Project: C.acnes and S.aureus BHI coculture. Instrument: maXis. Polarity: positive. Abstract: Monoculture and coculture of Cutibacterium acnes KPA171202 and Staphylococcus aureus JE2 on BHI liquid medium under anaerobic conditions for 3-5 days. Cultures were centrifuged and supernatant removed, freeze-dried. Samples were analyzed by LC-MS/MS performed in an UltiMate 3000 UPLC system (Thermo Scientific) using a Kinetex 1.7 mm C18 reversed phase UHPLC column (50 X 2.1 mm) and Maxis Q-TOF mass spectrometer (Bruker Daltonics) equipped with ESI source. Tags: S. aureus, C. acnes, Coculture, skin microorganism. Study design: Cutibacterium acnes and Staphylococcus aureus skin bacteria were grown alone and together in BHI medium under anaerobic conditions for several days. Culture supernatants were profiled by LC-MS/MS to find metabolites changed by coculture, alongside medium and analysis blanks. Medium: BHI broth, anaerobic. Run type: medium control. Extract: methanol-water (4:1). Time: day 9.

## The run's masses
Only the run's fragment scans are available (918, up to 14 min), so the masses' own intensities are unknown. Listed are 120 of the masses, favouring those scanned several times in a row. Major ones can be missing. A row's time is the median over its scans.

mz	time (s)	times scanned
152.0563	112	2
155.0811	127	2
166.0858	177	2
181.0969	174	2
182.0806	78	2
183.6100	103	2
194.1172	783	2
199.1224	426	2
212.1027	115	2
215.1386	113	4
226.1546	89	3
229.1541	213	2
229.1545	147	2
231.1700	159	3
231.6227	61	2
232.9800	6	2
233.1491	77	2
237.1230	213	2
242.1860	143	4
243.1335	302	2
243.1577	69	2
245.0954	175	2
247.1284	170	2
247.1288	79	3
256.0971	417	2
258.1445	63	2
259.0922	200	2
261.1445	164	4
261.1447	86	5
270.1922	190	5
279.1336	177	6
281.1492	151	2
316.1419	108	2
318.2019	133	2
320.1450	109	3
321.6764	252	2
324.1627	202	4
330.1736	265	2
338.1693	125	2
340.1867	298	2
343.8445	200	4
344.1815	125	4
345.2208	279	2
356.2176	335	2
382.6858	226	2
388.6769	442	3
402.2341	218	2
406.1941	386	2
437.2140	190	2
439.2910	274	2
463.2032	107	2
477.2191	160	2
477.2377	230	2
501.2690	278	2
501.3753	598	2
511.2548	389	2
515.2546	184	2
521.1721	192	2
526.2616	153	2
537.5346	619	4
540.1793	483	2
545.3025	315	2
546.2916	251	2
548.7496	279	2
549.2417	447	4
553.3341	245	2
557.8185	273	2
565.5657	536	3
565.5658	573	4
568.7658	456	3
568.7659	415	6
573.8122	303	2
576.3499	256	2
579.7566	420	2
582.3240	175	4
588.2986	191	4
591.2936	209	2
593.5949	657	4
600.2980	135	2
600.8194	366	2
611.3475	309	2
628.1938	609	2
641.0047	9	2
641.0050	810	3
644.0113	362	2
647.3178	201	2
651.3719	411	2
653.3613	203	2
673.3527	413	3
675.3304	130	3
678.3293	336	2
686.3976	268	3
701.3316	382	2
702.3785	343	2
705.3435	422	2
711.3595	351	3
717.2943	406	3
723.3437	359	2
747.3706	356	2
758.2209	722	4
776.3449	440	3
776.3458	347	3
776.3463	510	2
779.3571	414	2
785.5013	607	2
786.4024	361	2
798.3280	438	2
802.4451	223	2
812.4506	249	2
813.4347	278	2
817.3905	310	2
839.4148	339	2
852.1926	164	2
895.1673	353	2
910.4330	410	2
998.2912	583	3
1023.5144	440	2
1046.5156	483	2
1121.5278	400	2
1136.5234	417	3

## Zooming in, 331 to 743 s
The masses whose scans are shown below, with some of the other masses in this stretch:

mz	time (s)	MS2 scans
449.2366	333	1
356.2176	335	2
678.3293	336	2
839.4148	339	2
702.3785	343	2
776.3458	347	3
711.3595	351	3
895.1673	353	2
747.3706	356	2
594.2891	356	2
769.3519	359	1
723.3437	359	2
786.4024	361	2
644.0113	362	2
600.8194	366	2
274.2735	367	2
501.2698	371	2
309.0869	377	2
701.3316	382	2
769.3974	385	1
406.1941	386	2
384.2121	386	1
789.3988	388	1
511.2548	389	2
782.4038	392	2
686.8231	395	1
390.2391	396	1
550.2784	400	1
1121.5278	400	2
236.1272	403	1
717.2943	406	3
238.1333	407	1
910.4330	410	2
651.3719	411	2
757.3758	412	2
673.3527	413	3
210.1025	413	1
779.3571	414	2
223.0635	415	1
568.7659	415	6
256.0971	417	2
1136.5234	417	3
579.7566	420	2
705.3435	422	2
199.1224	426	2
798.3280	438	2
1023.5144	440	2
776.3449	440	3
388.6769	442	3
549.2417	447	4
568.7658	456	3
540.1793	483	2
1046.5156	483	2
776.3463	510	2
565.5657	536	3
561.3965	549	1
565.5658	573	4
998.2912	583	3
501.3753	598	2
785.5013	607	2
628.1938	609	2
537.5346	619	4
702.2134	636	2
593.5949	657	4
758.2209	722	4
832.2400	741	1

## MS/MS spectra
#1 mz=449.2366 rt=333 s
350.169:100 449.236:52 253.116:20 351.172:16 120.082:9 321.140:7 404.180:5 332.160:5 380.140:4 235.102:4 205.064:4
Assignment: Ion formula probably C20H34N4NaO6+. Estimated probability 0.58.
Fragment ions: m/z 449.236 precursor; m/z 350.169 C17H24N3O5+; m/z 332.160 C17H22N3O4+; m/z 321.140 C14H22N2NaO5+; m/z 235.102 C7H15N4O5+; m/z 205.064 C15H9O+

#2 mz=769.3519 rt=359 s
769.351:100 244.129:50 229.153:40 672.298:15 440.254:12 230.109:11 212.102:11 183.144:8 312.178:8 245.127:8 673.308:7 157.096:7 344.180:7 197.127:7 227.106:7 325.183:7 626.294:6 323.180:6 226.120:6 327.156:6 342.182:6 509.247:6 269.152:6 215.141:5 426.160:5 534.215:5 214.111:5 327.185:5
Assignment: Ion C39H50N6NaO9+, likely [M+Na]+ of C39H50N6O9; structure open. This ion alone may not settle the call. Estimated probability 0.86.
Fragment ions: m/z 769.351 precursor; m/z 344.180 C15H26N3O6+; m/z 342.182 C22H25NNaO+; m/z 269.152 C18H21O2+; m/z 245.127 C14H17N2O2+; m/z 244.129 C13H19NNaO2+; m/z 229.153 C11H21N2O3+; m/z 227.106 C15H15O2+; m/z 226.120 C13H17NNaO+; m/z 215.141 C13H17N3+•; m/z 212.102 C9H14N3O3+; m/z 197.127 C10H17N2O2+; m/z 157.096 C7H13N2O2+

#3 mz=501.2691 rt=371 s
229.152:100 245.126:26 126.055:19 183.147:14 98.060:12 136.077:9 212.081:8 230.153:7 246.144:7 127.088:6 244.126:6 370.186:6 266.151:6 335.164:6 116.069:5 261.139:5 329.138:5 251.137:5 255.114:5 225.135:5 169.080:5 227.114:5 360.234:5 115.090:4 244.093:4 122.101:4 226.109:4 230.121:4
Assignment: Ion formula probably C26H37N4O6+. A better scan would help confirm this. Some main peaks are unassigned, so the spectrum may be mixed.

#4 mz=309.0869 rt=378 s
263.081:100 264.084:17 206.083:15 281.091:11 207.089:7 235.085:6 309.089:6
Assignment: Likely Flazin, O=C(O)c1cc2c([nH]c3ccccc32)c(-c2ccc(CO)o2)n1 (C17H12N2O4, [M+H]+). Estimated probability 0.81. Likely class: Harmala alkaloids.
Fragment ions: m/z 309.089 precursor; m/z 281.091 C16H13N2O3+ loss of CO; m/z 263.081 C16H11N2O2+ loss of CH2O2; m/z 235.085 C15H11N2O+ loss of C2H2O3; m/z 206.083 C14H10N2+•
Chance of each structure for C17H12N2O4 [M+H]+: Flazin, O=C(O)c1cc2c([nH]c3ccccc32)c(-c2ccc(CO)o2)n1 81%; other 19%

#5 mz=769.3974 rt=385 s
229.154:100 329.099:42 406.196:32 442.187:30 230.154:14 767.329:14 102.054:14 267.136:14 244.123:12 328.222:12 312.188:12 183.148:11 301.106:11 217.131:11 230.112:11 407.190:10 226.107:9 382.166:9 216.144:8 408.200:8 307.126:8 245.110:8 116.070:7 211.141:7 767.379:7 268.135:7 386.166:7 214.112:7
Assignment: Small ions: 116.070 C5H10NO2+, 102.054 C4H8NO2+.

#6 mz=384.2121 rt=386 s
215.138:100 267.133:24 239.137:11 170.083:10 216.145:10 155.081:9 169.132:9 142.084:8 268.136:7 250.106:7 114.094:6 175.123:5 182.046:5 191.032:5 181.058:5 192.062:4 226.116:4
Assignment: Ion C18H30N3O6+, likely [M+H]+ of C18H29N3O6; structure open. Estimated probability 0.89.
Fragment ions: m/z 267.133 C13H19N2O4+; m/z 250.106 C13H16NO4+; m/z 215.138 C10H19N2O3+; m/z 191.032 C10H7O4+; m/z 170.083 C11H10N2+•; m/z 169.132 C9H17N2O+; m/z 155.081 C7H11N2O2+

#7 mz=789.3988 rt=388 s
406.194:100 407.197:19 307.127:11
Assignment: Appears at about the same time as scan 6, and the two masses fit one molecule, C18H29N3O6, as [M+H]+ there and [2M+Na]+ here. The ion is then C36H58N6NaO12+.

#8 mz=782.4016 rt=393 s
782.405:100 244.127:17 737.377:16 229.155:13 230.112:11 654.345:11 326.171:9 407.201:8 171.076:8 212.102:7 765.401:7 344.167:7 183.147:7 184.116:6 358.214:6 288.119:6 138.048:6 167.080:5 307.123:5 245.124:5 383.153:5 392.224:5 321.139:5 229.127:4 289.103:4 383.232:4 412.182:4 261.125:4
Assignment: Mass differences fit CH3NO to 737.377. Small ions: 171.076 C7H11N2O3+.

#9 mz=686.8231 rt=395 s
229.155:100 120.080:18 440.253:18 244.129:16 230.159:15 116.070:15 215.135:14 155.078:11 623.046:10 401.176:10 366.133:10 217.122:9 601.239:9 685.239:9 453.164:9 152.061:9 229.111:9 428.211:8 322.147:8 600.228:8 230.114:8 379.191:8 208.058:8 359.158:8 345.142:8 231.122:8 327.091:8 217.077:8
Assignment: Small ions: 120.080 C8H10N+, 116.070 C5H10NO2+.

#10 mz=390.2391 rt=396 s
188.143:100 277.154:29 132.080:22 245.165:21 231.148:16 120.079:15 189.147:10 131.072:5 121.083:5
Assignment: Ion formula probably C21H32N3O4+. Estimated probability 0.78.
Fragment ions: m/z 277.154 C15H21N2O3+; m/z 231.148 C14H19N2O+; m/z 188.143 C13H18N+; m/z 132.080 C9H10N+

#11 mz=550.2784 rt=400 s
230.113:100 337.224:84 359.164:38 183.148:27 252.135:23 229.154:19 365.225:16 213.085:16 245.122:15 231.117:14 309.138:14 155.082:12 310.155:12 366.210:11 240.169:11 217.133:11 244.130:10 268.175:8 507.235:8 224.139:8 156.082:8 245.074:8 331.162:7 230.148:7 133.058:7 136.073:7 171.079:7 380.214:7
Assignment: Not annotated.

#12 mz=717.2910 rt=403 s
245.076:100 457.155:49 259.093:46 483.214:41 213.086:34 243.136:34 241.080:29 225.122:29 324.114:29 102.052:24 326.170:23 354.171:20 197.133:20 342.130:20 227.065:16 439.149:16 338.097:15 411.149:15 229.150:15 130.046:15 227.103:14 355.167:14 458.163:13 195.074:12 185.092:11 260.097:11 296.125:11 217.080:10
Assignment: Ion C29H45N6O15+, likely [M+H]+ of C29H44N6O15; structure open. A better scan would help confirm this. Estimated probability 0.74.
Fragment ions: m/z 458.163 C20H28NO11+; m/z 439.149 C11H27N4O14+; m/z 355.167 C25H23O2+; m/z 338.097 C14H16N3O7+; m/z 326.170 C15H24N3O5+; m/z 324.114 C9H18N5O8+; m/z 259.093 C11H11N6O2+; m/z 243.136 C16H19O2+; m/z 227.065 C9H11N2O5+; m/z 225.122 C11H17N2O3+; m/z 217.080 C8H13N2O5+; m/z 213.086 C9H13N2O4+; m/z 197.133 C15H17+; m/z 195.074 C7H9N5O2+•; m/z 185.092 C8H13N2O3+

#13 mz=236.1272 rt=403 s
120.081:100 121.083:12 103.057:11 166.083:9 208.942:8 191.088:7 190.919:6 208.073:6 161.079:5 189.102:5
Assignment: Ion C13H18NO3+, likely [M+H]+ of C13H17NO3; structure open. A better scan would help confirm this. Estimated probability 0.77.
Fragment ions: m/z 120.081 C8H10N+
Chance of each structure for C13H17NO3 [M+H]+: Phe-C4:0, CCCC(=O)NC(Cc1ccccc1)C(=O)O 34%; 2-(2-methylpropanoylamino)-3-phenylpropanoic acid, CC(C)C(=O)NC(Cc1ccccc1)C(=O)O 3%; other 63%

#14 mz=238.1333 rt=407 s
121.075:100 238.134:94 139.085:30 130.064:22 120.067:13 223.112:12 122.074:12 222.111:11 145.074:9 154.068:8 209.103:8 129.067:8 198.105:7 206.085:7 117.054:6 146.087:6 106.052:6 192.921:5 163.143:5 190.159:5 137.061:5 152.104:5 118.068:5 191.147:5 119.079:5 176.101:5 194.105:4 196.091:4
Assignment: Ion C15H16N3+, likely [M+H]+ of C15H15N3; structure open. Estimated probability 0.82.
Fragment ions: m/z 238.134 precursor; m/z 130.064 C9H8N+; m/z 121.075 C7H9N2+; m/z 120.067 C7H8N2+•

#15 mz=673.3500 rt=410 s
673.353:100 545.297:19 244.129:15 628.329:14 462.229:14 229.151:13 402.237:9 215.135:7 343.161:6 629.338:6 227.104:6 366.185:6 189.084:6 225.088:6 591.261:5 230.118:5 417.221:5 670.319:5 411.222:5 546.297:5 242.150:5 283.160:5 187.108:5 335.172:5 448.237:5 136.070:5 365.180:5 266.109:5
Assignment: Ion formula probably C31H50N6NaO9+. A better scan would help confirm this. Estimated probability 0.73.
Fragment ions: m/z 673.353 precursor; m/z 629.338 C30H48N5NaO8+•; m/z 628.329 C30H47N5NaO8+ loss of CH3NO; m/z 462.229 C20H33N5NaO6+; m/z 335.172 C19H24N2NaO2+; m/z 242.150 C14H21NNaO+; m/z 229.151 C9H22N2NaO3+; m/z 215.135 C8H20N2NaO3+; m/z 189.084 C5H14N2NaO4+

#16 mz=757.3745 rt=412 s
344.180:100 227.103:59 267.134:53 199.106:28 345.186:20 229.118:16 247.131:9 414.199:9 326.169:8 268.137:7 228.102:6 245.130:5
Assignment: Ion formula probably C37H53N6O11+. Estimated probability 0.78.
Fragment ions: m/z 344.180 C15H26N3O6+; m/z 326.169 C15H24N3O5+; m/z 267.134 C14H15N6+; m/z 247.131 C15H19O3+; m/z 227.103 C11H11N6+; m/z 199.106 C9H15N2O3+

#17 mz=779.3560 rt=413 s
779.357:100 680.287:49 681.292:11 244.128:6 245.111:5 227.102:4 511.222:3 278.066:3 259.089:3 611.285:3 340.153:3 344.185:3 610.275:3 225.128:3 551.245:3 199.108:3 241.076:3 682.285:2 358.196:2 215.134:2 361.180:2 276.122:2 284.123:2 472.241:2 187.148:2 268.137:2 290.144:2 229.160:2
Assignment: Ion formula probably C37H52N6NaO11+. This ion alone may not settle the call. Estimated probability 0.77.
Fragment ions: m/z 779.357 precursor; m/z 290.144 C10H20N5O5+; m/z 278.066 C14H8N5O2+; m/z 244.128 C10H18N3O4+; m/z 199.108 C12H16NaO+; m/z 187.148 C14H19+

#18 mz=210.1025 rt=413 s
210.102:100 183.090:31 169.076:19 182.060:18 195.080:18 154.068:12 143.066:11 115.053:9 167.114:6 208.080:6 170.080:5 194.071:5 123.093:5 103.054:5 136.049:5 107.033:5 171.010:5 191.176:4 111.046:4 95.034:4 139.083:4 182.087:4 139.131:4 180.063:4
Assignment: Ion formula probably C13H12N3+.

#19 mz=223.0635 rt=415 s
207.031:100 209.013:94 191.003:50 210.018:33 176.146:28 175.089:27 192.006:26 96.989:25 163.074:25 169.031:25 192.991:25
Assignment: Reads as metal adduct ion. Estimated probability 0.67.

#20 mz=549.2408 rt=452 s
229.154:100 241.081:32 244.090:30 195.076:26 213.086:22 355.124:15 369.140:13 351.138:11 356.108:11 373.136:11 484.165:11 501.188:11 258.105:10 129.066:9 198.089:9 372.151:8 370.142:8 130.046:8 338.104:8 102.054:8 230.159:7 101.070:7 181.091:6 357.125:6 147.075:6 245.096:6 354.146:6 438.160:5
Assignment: Small ions: 147.075 C5H11N2O3+, 102.054 C4H8NO2+, 101.070 C4H9N2O+.

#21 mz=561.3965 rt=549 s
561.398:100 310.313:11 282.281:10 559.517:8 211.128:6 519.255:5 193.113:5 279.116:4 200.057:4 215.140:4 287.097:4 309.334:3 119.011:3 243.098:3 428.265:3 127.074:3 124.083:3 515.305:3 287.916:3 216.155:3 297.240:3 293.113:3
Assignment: Ion formula probably C28H58NaO9+. This ion alone may not settle the call.

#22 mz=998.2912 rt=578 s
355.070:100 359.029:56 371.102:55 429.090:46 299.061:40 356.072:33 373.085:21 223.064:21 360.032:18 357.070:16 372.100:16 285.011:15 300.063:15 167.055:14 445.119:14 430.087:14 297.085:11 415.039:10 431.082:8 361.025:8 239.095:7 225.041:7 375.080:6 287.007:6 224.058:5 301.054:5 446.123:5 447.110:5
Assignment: Reads as siloxane background ion. Estimated probability 0.95.

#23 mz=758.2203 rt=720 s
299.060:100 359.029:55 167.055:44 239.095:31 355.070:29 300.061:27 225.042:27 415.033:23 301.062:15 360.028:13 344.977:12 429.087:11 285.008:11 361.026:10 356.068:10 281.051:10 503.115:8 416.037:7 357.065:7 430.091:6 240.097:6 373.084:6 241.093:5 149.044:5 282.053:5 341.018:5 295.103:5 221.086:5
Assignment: Reads as siloxane background ion. Estimated probability 0.95.

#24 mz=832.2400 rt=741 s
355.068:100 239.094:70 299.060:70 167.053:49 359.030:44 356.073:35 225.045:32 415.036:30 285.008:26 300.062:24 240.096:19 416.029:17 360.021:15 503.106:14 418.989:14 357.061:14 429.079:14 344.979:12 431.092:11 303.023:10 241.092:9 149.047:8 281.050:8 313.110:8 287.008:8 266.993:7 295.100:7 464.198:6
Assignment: Reads as siloxane background ion. Estimated probability 0.95.

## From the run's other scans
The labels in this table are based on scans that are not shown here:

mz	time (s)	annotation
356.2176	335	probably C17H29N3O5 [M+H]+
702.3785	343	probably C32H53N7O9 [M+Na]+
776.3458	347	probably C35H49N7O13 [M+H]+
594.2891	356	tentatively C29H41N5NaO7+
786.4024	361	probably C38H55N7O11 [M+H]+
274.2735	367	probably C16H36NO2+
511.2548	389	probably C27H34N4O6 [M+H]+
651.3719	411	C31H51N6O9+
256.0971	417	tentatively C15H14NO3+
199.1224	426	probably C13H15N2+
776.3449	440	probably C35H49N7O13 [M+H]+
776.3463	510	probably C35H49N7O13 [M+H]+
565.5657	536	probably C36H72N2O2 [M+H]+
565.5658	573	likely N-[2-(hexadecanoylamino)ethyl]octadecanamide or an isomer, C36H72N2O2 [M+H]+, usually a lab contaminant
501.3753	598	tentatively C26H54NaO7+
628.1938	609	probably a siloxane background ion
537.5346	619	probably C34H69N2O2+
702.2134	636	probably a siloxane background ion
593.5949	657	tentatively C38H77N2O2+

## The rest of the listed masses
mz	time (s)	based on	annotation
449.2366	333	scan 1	tentatively C20H34N4NaO6+
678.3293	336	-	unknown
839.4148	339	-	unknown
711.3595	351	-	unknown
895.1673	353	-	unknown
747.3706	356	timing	probably [M+H]+ of the molecule that gives 769.3519 (C39H50N6O9)
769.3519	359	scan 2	probably C39H50N6O9 [M+Na]+
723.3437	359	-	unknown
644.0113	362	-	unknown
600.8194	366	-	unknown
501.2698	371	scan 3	tentatively C26H37N4O6+ (the spectrum may be mixed)
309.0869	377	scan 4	likely Flazin, C17H12N2O4 [M+H]+
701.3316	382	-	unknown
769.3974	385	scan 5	unknown
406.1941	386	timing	probably [M+Na]+ of the molecule that gives 384.2121 (C18H29N3O6)
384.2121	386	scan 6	probably C18H29N3O6 [M+H]+
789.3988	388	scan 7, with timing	probably [2M+Na]+ of the molecule that gives 384.2121 (C18H29N3O6)
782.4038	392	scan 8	unknown
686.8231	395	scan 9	unknown
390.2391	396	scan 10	tentatively C21H32N3O4+
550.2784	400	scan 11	unknown
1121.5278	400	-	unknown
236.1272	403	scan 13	probably C13H17NO3 [M+H]+
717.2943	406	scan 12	probably C29H44N6O15 [M+H]+
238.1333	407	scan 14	probably C15H15N3 [M+H]+
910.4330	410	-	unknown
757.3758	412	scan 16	tentatively C37H53N6O11+
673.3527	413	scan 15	tentatively C31H50N6NaO9+
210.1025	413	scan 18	tentatively C13H12N3+
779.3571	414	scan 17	tentatively C37H52N6NaO11+
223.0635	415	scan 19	probably a metal adduct ion
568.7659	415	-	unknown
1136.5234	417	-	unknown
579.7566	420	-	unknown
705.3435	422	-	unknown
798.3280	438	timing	probably [M+Na]+ of the molecule that gives 776.3449 (C35H49N7O13)
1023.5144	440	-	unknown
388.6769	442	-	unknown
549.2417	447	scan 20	unknown
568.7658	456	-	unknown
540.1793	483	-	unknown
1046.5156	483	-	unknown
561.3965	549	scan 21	tentatively C28H58NaO9+
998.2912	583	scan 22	probably a siloxane background ion
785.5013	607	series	likely a PEG-type polymer or detergent, in a series 44.026 Da apart in neutral mass
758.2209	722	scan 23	probably a siloxane background ion
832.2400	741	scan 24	probably a siloxane background ion

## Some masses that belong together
- At 359 s, 2 masses probably come from one molecule, C39H50N6O9: 769.3519 [M+Na]+ and 747.3706 [M+H]+.
- At 386 s, 3 masses probably come from one molecule, C18H29N3O6: 384.2121 [M+H]+, 406.1941 [M+Na]+ and 789.3988 [2M+Na]+.
- At 440 s, 2 masses probably come from one molecule, C35H49N7O13: 776.3449 [M+H]+ and 798.3280 [M+Na]+.